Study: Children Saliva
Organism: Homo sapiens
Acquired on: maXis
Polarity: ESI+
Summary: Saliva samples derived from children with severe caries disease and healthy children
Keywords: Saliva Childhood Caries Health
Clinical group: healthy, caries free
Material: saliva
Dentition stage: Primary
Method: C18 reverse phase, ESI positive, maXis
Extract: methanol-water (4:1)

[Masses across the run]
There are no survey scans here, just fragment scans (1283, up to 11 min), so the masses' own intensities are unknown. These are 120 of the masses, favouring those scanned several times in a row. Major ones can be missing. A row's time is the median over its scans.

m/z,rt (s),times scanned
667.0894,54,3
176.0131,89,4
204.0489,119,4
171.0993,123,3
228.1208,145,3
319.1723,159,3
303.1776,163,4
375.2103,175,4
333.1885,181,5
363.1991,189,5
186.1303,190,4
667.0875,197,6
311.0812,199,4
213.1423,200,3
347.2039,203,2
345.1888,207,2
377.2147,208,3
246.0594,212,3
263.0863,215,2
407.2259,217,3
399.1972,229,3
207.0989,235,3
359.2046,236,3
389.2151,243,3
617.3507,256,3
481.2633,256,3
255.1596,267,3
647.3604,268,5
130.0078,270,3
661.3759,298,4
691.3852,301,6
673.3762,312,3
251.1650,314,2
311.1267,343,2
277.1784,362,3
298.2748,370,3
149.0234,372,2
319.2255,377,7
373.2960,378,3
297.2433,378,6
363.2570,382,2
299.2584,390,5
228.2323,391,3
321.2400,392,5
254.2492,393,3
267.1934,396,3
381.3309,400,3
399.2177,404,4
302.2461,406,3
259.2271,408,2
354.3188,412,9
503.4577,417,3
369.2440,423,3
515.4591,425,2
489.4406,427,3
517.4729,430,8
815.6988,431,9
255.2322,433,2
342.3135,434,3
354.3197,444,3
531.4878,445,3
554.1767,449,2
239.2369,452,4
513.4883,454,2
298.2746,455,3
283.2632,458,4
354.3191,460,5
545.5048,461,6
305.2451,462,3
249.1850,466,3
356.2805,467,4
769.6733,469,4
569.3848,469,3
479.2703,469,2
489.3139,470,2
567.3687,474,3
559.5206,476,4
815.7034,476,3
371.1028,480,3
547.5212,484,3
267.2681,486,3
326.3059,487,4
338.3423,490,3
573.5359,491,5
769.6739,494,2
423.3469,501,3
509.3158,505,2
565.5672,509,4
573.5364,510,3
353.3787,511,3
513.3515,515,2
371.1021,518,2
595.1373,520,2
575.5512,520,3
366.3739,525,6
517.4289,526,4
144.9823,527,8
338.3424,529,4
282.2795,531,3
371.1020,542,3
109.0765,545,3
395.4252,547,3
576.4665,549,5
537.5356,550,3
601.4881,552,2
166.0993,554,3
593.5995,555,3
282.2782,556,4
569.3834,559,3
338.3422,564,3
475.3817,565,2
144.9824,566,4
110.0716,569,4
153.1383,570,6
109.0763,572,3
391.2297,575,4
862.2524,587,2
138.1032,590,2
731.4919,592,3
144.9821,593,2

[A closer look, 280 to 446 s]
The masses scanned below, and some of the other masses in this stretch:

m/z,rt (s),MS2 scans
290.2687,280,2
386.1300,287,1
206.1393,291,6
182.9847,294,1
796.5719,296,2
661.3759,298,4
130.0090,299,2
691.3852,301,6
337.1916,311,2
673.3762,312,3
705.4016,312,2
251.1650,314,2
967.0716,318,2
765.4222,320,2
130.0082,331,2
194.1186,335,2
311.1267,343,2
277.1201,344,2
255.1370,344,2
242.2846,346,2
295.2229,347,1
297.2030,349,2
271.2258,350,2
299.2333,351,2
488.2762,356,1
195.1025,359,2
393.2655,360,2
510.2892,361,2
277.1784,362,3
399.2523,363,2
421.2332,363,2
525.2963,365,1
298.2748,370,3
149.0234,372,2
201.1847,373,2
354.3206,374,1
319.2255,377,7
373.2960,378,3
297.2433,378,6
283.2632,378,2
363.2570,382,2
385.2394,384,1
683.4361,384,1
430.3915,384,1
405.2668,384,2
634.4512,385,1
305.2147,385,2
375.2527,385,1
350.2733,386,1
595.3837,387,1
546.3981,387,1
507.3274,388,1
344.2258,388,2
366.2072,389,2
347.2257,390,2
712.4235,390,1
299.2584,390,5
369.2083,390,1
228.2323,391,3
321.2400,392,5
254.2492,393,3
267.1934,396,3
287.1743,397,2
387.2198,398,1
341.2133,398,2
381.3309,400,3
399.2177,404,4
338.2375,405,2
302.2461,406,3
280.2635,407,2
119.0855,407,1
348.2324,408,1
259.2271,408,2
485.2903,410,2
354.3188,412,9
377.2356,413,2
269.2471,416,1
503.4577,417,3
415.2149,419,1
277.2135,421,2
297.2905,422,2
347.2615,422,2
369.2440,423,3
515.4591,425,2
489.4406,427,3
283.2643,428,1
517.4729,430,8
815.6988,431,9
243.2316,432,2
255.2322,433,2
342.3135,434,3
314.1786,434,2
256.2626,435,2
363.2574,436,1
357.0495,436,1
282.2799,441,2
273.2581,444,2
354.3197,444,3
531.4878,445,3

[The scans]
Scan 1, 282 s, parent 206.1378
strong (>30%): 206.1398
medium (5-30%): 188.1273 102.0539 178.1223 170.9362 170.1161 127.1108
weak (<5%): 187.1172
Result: [M+H]+ of C9H19NO4; probably Dexpanthenol, CC(C)(CO)C(O)C(=O)NCCCO or a near isomer. A better scan would help confirm this.
Peak assignments: 206.1398: precursor | 188.1273: C9H18NO3+ loss of H2O | 127.1108: C8H15O+ loss of CH5NO3 | 102.0539: C4H8NO2+ loss of C5H12O2
Ranked candidates for C9H19NO4 [M+H]+: Dexpanthenol, CC(C)(CO)C(O)C(=O)NCCCO, p=0.20 | something else, p=0.80

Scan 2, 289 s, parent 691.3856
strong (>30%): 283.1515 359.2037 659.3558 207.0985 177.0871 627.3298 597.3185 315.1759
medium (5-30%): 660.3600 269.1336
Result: Likely formula C42H50N4O5 ([M+H]+, ion C42H51N4O5+). A better scan would help confirm this.
Peak assignments: 659.3558: C41H47N4O4+ loss of CH4O | 627.3298: C40H43N4O3+ | 315.1759: C23H23O+ | 283.1515: C13H21N3O4+• | 269.1336: C21H17+ | 207.0985: C7H15N2O5+ | 177.0871: C6H13N2O4+
Ranked candidates for C42H50N4O5 [M+H]+: CCC12CC3CC4(CN5CCC67C(=C(C(=O)OC)CC8(CCOC48)C56)Nc4ccccc47)CN4c5ccccc5C5(CCN(CC(O)C1O)C25)C34, p=0.21 | something else, p=0.79

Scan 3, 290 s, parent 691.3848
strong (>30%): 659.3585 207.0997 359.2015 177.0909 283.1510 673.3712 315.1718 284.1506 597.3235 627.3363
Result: Likely formula C42H50N4O5 ([M+H]+, ion C42H51N4O5+). A better scan would help confirm this.
Peak assignments: 673.3712: C42H49N4O4+ loss of H2O | 659.3585: C41H47N4O4+ loss of CH4O | 627.3363: C40H43N4O3+ | 597.3235: C39H41N4O2+ | 359.2015: C25H27O2+ | 315.1718: C18H23N2O3+ | 284.1506: C14H22NO5+ | 283.1510: C13H21N3O4+• | 207.0997: C10H13N3O2+• | 177.0909: C11H13O2+
Ranked candidates for C42H50N4O5 [M+H]+: CCC12CC3CC4(CN5CCC67C(=C(C(=O)OC)CC8(CCOC48)C56)Nc4ccccc47)CN4c5ccccc5C5(CCN(CC(O)C1O)C25)C34, p=0.21 | something else, p=0.79

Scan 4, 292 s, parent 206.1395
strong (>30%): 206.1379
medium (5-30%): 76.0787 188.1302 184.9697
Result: Tentative composition C9H20NO4+.

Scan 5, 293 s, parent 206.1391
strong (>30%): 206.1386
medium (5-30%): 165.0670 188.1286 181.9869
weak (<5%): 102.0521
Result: Likely formula C9H19NO4 ([M+H]+, ion C9H20NO4+).

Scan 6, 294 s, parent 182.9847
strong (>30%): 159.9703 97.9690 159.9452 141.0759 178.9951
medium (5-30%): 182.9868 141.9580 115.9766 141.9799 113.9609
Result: Likely inorganic or metal-containing ion. A better scan would help confirm this.

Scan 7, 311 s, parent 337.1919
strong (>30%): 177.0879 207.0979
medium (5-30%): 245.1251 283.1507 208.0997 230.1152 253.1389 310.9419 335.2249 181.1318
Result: Tentative composition C21H25N2O2+. Some main peaks are unassigned, so the spectrum may be mixed.

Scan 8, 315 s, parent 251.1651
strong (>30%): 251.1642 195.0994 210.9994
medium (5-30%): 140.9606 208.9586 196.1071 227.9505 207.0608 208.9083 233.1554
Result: Tentative composition C15H23O3+. Some main peaks are unassigned, so the spectrum may be mixed.

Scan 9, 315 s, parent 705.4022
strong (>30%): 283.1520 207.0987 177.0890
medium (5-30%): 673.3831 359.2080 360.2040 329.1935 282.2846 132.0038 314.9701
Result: Tentative composition C43H53N4O5+.
Peak assignments: 360.2040: C20H28N2O4+• | 359.2080: C19H27N4O3+ | 329.1935: C15H27N3O5+• | 207.0987: C7H15N2O5+ | 177.0890: C9H11N3O+•

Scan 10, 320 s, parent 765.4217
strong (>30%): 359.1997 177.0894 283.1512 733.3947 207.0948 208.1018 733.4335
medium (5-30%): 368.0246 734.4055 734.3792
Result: Neutral losses: CH5N to 734.3792, CH4O to 733.3947. Formula: undetermined. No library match.

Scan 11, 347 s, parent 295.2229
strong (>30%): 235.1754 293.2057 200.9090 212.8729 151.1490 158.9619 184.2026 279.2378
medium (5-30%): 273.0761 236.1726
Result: Low-mass fragments fit 151.1490 C11H19+. Formula: undetermined. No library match.

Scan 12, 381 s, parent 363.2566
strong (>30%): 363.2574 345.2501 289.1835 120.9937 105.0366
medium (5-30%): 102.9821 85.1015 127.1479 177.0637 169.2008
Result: Tentative composition C19H39O4S+. A better scan would help confirm this.

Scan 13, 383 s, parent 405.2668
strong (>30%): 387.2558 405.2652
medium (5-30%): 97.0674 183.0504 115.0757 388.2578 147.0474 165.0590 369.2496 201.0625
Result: Neutral losses: H2O to 387.2558. Low-mass fragments fit 115.0757 C6H11O2+. Formula: undetermined. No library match.

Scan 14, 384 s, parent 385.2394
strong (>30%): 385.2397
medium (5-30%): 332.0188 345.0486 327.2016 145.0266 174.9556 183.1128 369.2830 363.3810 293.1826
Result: Tentative composition C24H33O4+. A better scan would help confirm this. Some main peaks are unassigned, so the spectrum may be mixed.

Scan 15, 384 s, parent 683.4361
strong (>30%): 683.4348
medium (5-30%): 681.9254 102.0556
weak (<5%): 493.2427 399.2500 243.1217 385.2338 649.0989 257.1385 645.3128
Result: Tentative composition C35H64NaO11+. This ion alone may not settle the call.

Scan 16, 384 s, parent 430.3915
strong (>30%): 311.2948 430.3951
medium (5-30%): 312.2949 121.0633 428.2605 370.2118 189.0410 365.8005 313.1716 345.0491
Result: Formula candidates: C25H52NO4+, score 0.13. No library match.

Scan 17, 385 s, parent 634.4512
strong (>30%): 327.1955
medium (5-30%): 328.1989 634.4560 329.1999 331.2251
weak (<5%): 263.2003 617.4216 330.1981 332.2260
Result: [M+NH4]+ of C33H60O10; best candidate, uncertain: Nonoxynol-9, CCCCCCCCCc1ccc(OCCOCCOCCOCCOCCOCCOCCOCCOCCO)cc1. A better scan would help confirm this.
Peak assignments: 634.4560: precursor | 331.2251: C21H31O3+ | 327.1955: C21H27O3+
Ranked candidates for C33H60O10 [M+NH4]+: Nonoxynol-9, CCCCCCCCCc1ccc(OCCOCCOCCOCCOCCOCCOCCOCCOCCO)cc1, p=0.53 | something else, p=0.47

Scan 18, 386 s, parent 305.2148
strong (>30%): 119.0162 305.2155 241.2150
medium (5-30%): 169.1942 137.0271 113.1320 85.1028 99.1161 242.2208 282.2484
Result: Likely formula C16H32O3S ([M+H]+, ion C16H33O3S+).
Peak assignments: 305.2155: precursor | 241.2150: C15H29O2+ loss of CH4OS | 169.1942: C12H25+ loss of C4H8O3S | 137.0271: C4H9O3S+ loss of C12H24 | 119.0162: C4H7O2S+ loss of C12H26O | 113.1320: C8H17+ loss of C8H16O3S | 99.1161: C7H15+

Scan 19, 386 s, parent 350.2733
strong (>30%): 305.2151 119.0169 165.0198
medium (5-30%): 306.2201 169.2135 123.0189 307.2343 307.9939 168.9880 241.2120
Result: Neutral losses: C2H7N to 305.2151. Formula candidates: C18H40NO3S+, score 0.09. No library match.

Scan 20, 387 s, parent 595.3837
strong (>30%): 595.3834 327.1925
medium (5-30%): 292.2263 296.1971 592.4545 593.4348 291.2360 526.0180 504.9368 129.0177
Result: Tentative composition C31H56NaO9+. This ion alone may not settle the call.

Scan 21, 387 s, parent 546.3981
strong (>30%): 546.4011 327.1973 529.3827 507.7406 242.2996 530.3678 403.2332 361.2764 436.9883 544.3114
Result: Tentative composition C29H56NO8+. A better scan would help confirm this. Some main peaks are unassigned, so the spectrum may be mixed.

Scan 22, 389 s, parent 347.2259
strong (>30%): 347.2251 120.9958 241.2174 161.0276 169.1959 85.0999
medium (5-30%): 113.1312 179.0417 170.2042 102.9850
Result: Tentative composition C18H35O4S+. A better scan would help confirm this.
Peak assignments: 347.2251: precursor | 241.2174: C15H29O2+ loss of C3H6O2S | 169.1959: C12H25+ loss of C6H10O4S | 161.0276: C6H9O3S+ loss of C12H26O | 120.9958: C3H5O3S+ | 102.9850: C3H3O2S+
Ranked candidates for C18H34O4S [M+H]+: CCC(CC)COC(=O)CCSCCC(=O)OCC(CC)CC, p=0.08 | 3-[3-(10-methylundecoxy)-3-oxopropyl]sulfanylpropanoic acid, CC(C)CCCCCCCCCOC(=O)CCSCCC(=O)O, p=0.08 | hexyl 3-(3-hexoxy-3-oxopropyl)sulfanylpropanoate, CCCCCCOC(=O)CCSCCC(=O)OCCCCCC, p=0.07 | 3-(3-dodecoxy-3-oxopropyl)sulfanylpropanoic acid, CCCCCCCCCCCCOC(=O)CCSCCC(=O)O, p=0.03 | something else, p=0.74

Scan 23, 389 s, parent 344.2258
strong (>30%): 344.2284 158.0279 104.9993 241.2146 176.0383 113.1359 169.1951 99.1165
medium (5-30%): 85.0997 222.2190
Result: Low-mass fragments fit 169.1951 C12H25+, 99.1165 C7H15+. Formula candidates: C18H34NO3S+, score 0.48. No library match.

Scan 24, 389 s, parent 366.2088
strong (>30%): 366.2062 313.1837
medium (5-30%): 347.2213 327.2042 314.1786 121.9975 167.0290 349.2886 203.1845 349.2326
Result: Tentative composition C18H33NNaO3S+. This ion alone may not settle the call.

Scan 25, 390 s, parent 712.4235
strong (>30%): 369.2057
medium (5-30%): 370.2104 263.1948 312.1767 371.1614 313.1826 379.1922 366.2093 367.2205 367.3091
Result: Formula candidates: C32H62N3O14+, score 0.12. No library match.

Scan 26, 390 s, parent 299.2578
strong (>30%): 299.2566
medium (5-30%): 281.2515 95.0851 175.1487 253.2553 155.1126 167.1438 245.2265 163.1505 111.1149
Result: Tentative composition C18H35O3+.

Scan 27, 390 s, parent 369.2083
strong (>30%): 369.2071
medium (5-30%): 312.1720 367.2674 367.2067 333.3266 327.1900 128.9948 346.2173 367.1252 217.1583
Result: Tentative composition C18H34NaO4S+. This ion alone may not settle the call.

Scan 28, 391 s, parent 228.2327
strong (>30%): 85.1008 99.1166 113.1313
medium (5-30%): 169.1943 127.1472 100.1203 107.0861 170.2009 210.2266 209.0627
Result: Composition C14H30NO+; not identified further.
Peak assignments: 169.1943: C12H25+ loss of C2H5NO | 127.1472: C9H19+ loss of C5H11NO | 113.1313: C8H17+ loss of C6H13NO | 107.0861: C8H11+ | 99.1166: C7H15+ loss of C7H15NO | 85.1008: C6H13+ loss of C8H17NO

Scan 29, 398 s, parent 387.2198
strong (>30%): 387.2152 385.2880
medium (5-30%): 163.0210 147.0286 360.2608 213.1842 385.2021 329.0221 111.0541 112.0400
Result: Low-mass fragments fit 112.0400 C5H6NO2+. Formula: undetermined. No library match.

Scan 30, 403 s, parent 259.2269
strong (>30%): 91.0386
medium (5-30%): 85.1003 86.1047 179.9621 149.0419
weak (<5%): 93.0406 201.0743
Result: Likely formula C15H30O3 ([M+H]+, ion C15H31O3+).
Peak assignments: 91.0386: C3H7O3+ loss of C12H24 | 85.1003: C6H13+ loss of C9H18O3
Ranked candidates for C15H30O3 [M+H]+: dodecyl 2-hydroxypropanoate, CCCCCCCCCCCCOC(=O)C(C)O, p=0.20 | something else, p=0.80

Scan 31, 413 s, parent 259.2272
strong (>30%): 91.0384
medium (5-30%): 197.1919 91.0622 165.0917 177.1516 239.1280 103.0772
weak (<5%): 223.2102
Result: Likely formula C15H30O3 ([M+H]+, ion C15H31O3+).
Peak assignments: 91.0384: C3H7O3+ loss of C12H24

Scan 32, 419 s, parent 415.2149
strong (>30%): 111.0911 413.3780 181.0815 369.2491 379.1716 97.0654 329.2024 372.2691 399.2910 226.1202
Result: Low-mass fragments fit 111.0911 C6H11N2+, 97.0654 C6H9O+. Formula: undetermined. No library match.

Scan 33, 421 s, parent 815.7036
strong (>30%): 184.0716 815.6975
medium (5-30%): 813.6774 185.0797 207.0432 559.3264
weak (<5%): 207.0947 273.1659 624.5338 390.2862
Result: Level 3: SM 42:1;O2 | C47H95N2O6P | [M+H]+.
Peak assignments: 815.6975: precursor | 624.5338: C34H75NO6P+ loss of C13H21N

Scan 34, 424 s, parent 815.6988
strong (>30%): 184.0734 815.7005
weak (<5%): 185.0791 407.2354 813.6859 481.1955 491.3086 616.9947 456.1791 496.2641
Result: Level 3: SM 42:1;O2 | C47H95N2O6P | [M+H]+.
Peak assignments: 815.7005: precursor | 184.0734: C5H15NO4P+

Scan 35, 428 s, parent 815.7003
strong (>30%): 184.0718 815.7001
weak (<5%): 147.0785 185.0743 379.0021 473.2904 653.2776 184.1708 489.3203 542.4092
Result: SM 42:1;O2, C47H95N2O6P, [M+H]+; sphingomyelin by its class-specific fragments.

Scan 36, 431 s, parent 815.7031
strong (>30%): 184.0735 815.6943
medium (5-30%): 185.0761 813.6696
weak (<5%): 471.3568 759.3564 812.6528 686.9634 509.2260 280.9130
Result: SM 42:1;O2, C47H95N2O6P, [M+H]+; sphingomyelin by its class-specific fragments.
Peak assignments: 815.6943: precursor | 184.0735: C5H15NO4P+

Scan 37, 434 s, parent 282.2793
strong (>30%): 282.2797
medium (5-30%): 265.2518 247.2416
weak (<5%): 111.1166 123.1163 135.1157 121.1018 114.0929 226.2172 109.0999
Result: Composition C18H36NO+; not identified further. Class: Fatty Acyls.
Peak assignments: 282.2797: precursor | 265.2518: C18H33O+ loss of NH3 | 247.2416: C18H31+ loss of H2O + NH3 | 226.2172: C14H28NO+ loss of C4H8 | 135.1157: C10H15+ | 123.1163: C9H15+ loss of C9H21NO | 121.1018: C9H13+ | 111.1166: C8H15+ loss of C10H21NO

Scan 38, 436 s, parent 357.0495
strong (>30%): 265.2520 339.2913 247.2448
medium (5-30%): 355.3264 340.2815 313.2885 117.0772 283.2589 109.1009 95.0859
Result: Low-mass fragments fit 109.1009 C8H13+, 95.0859 C7H11+. Formula: undetermined. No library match.

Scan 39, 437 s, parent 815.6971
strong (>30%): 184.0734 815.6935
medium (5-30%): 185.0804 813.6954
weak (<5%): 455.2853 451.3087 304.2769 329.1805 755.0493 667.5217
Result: Fragments are those of a sphingomyelin. Mass fits SM 42:1;O2, C47H95N2O6P, as [M+H]+.
Peak assignments: 815.6935: precursor | 184.0734: C5H15NO4P+

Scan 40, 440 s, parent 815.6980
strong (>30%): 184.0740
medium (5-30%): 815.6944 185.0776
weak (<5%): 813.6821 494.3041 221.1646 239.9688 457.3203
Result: Lipid: SM 42:1;O2 (C47H95N2O6P, [M+H]+).
Peak assignments: 815.6944: precursor | 184.0740: C5H15NO4P+

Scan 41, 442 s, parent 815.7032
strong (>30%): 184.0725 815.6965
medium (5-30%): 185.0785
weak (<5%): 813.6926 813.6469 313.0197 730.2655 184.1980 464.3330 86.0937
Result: Fragments are those of a sphingomyelin. Mass fits SM 42:1;O2, C47H95N2O6P, as [M+H]+.
Peak assignments: 815.6965: precursor | 184.0725: C5H15NO4P+

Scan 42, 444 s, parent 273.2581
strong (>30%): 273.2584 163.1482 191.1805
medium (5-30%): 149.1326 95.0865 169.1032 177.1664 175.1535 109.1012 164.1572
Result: Composition C20H33+; not identified further.
Peak assignments: 273.2584: precursor | 191.1805: C14H23+ loss of C6H10 | 163.1482: C12H19+ loss of C8H14 | 149.1326: C11H17+ loss of C9H16 | 109.1012: C8H13+ loss of C12H20 | 95.0865: C7H11+ loss of C13H22

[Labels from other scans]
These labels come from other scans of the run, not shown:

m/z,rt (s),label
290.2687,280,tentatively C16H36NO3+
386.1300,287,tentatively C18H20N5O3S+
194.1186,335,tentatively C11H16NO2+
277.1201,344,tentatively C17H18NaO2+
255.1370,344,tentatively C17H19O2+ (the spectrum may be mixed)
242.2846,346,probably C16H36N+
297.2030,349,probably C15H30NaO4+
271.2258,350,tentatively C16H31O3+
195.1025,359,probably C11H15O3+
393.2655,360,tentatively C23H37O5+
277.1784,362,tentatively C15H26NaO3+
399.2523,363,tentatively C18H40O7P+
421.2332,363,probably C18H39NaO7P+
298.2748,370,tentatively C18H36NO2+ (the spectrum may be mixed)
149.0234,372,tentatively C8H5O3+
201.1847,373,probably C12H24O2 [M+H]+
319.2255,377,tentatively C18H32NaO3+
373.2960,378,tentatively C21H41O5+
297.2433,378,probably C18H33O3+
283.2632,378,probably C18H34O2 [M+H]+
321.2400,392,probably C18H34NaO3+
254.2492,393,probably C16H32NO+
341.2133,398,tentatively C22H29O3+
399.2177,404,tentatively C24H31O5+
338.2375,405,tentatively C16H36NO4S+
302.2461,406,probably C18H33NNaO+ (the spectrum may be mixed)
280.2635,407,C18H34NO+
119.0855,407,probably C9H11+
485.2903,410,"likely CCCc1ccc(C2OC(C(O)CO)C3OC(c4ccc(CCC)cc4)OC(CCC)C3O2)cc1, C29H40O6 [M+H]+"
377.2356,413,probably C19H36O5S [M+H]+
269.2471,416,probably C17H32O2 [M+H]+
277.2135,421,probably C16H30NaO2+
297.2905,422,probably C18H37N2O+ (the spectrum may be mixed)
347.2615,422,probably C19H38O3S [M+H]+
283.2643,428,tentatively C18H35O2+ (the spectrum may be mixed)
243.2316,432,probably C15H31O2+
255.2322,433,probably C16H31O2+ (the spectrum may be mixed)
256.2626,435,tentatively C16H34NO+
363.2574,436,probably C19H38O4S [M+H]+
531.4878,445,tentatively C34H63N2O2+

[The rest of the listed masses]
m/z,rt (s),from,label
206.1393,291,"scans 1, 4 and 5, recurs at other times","likely Dexpanthenol or an isomer, C9H19NO4 [M+H]+ (perhaps background, or a peak's tail)"
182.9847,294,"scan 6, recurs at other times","probably an inorganic or metal-containing ion (perhaps background, or a peak's tail)"
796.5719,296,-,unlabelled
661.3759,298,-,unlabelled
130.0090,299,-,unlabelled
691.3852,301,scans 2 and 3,probably C42H50N4O5 [M+H]+
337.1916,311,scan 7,tentatively C21H25N2O2+ (the spectrum may be mixed)
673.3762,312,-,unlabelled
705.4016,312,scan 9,tentatively C43H53N4O5+
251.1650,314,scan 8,tentatively C15H23O3+ (the spectrum may be mixed)
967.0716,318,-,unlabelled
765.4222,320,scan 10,unlabelled
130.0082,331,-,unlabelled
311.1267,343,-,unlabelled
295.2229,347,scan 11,unlabelled
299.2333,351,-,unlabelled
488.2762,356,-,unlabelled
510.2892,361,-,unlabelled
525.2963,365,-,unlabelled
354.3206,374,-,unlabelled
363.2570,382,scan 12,tentatively C19H39O4S+
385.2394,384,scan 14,tentatively C24H33O4+ (the spectrum may be mixed)
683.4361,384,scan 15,tentatively C35H64NaO11+
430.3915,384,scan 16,unlabelled
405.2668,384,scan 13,unlabelled
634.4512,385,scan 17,"tentatively Nonoxynol-9, C33H60O10 [M+NH4]+, usually a lab contaminant"
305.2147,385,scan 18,probably C16H32O3S [M+H]+
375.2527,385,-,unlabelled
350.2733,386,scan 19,unlabelled
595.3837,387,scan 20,tentatively C31H56NaO9+
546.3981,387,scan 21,tentatively C29H56NO8+ (the spectrum may be mixed)
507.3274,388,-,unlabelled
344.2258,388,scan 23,unlabelled
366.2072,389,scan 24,tentatively C18H33NNaO3S+
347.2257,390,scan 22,tentatively C18H35O4S+
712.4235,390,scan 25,unlabelled
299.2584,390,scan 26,tentatively C18H35O3+
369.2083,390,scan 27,tentatively C18H34NaO4S+
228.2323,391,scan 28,C14H30NO+
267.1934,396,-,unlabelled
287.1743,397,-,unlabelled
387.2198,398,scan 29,unlabelled
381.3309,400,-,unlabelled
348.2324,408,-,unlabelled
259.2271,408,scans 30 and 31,probably C15H30O3 [M+H]+
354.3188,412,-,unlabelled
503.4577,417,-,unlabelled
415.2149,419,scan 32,unlabelled
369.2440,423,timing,probably [M+Na]+ of the molecule that gives 347.2615 (C19H38O3S)
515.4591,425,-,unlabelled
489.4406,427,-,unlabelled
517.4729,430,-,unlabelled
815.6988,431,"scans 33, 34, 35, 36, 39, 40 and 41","SM 42:1;O2, C47H95N2O6P [M+H]+"
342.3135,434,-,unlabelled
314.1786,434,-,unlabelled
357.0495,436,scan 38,unlabelled
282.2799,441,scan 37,C18H36NO+
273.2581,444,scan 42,C20H33+
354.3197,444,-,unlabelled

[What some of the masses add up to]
- At 422 s, 2 masses probably come from one molecule, C19H38O3S: 347.2615 [M+H]+ and 369.2440 [M+Na]+.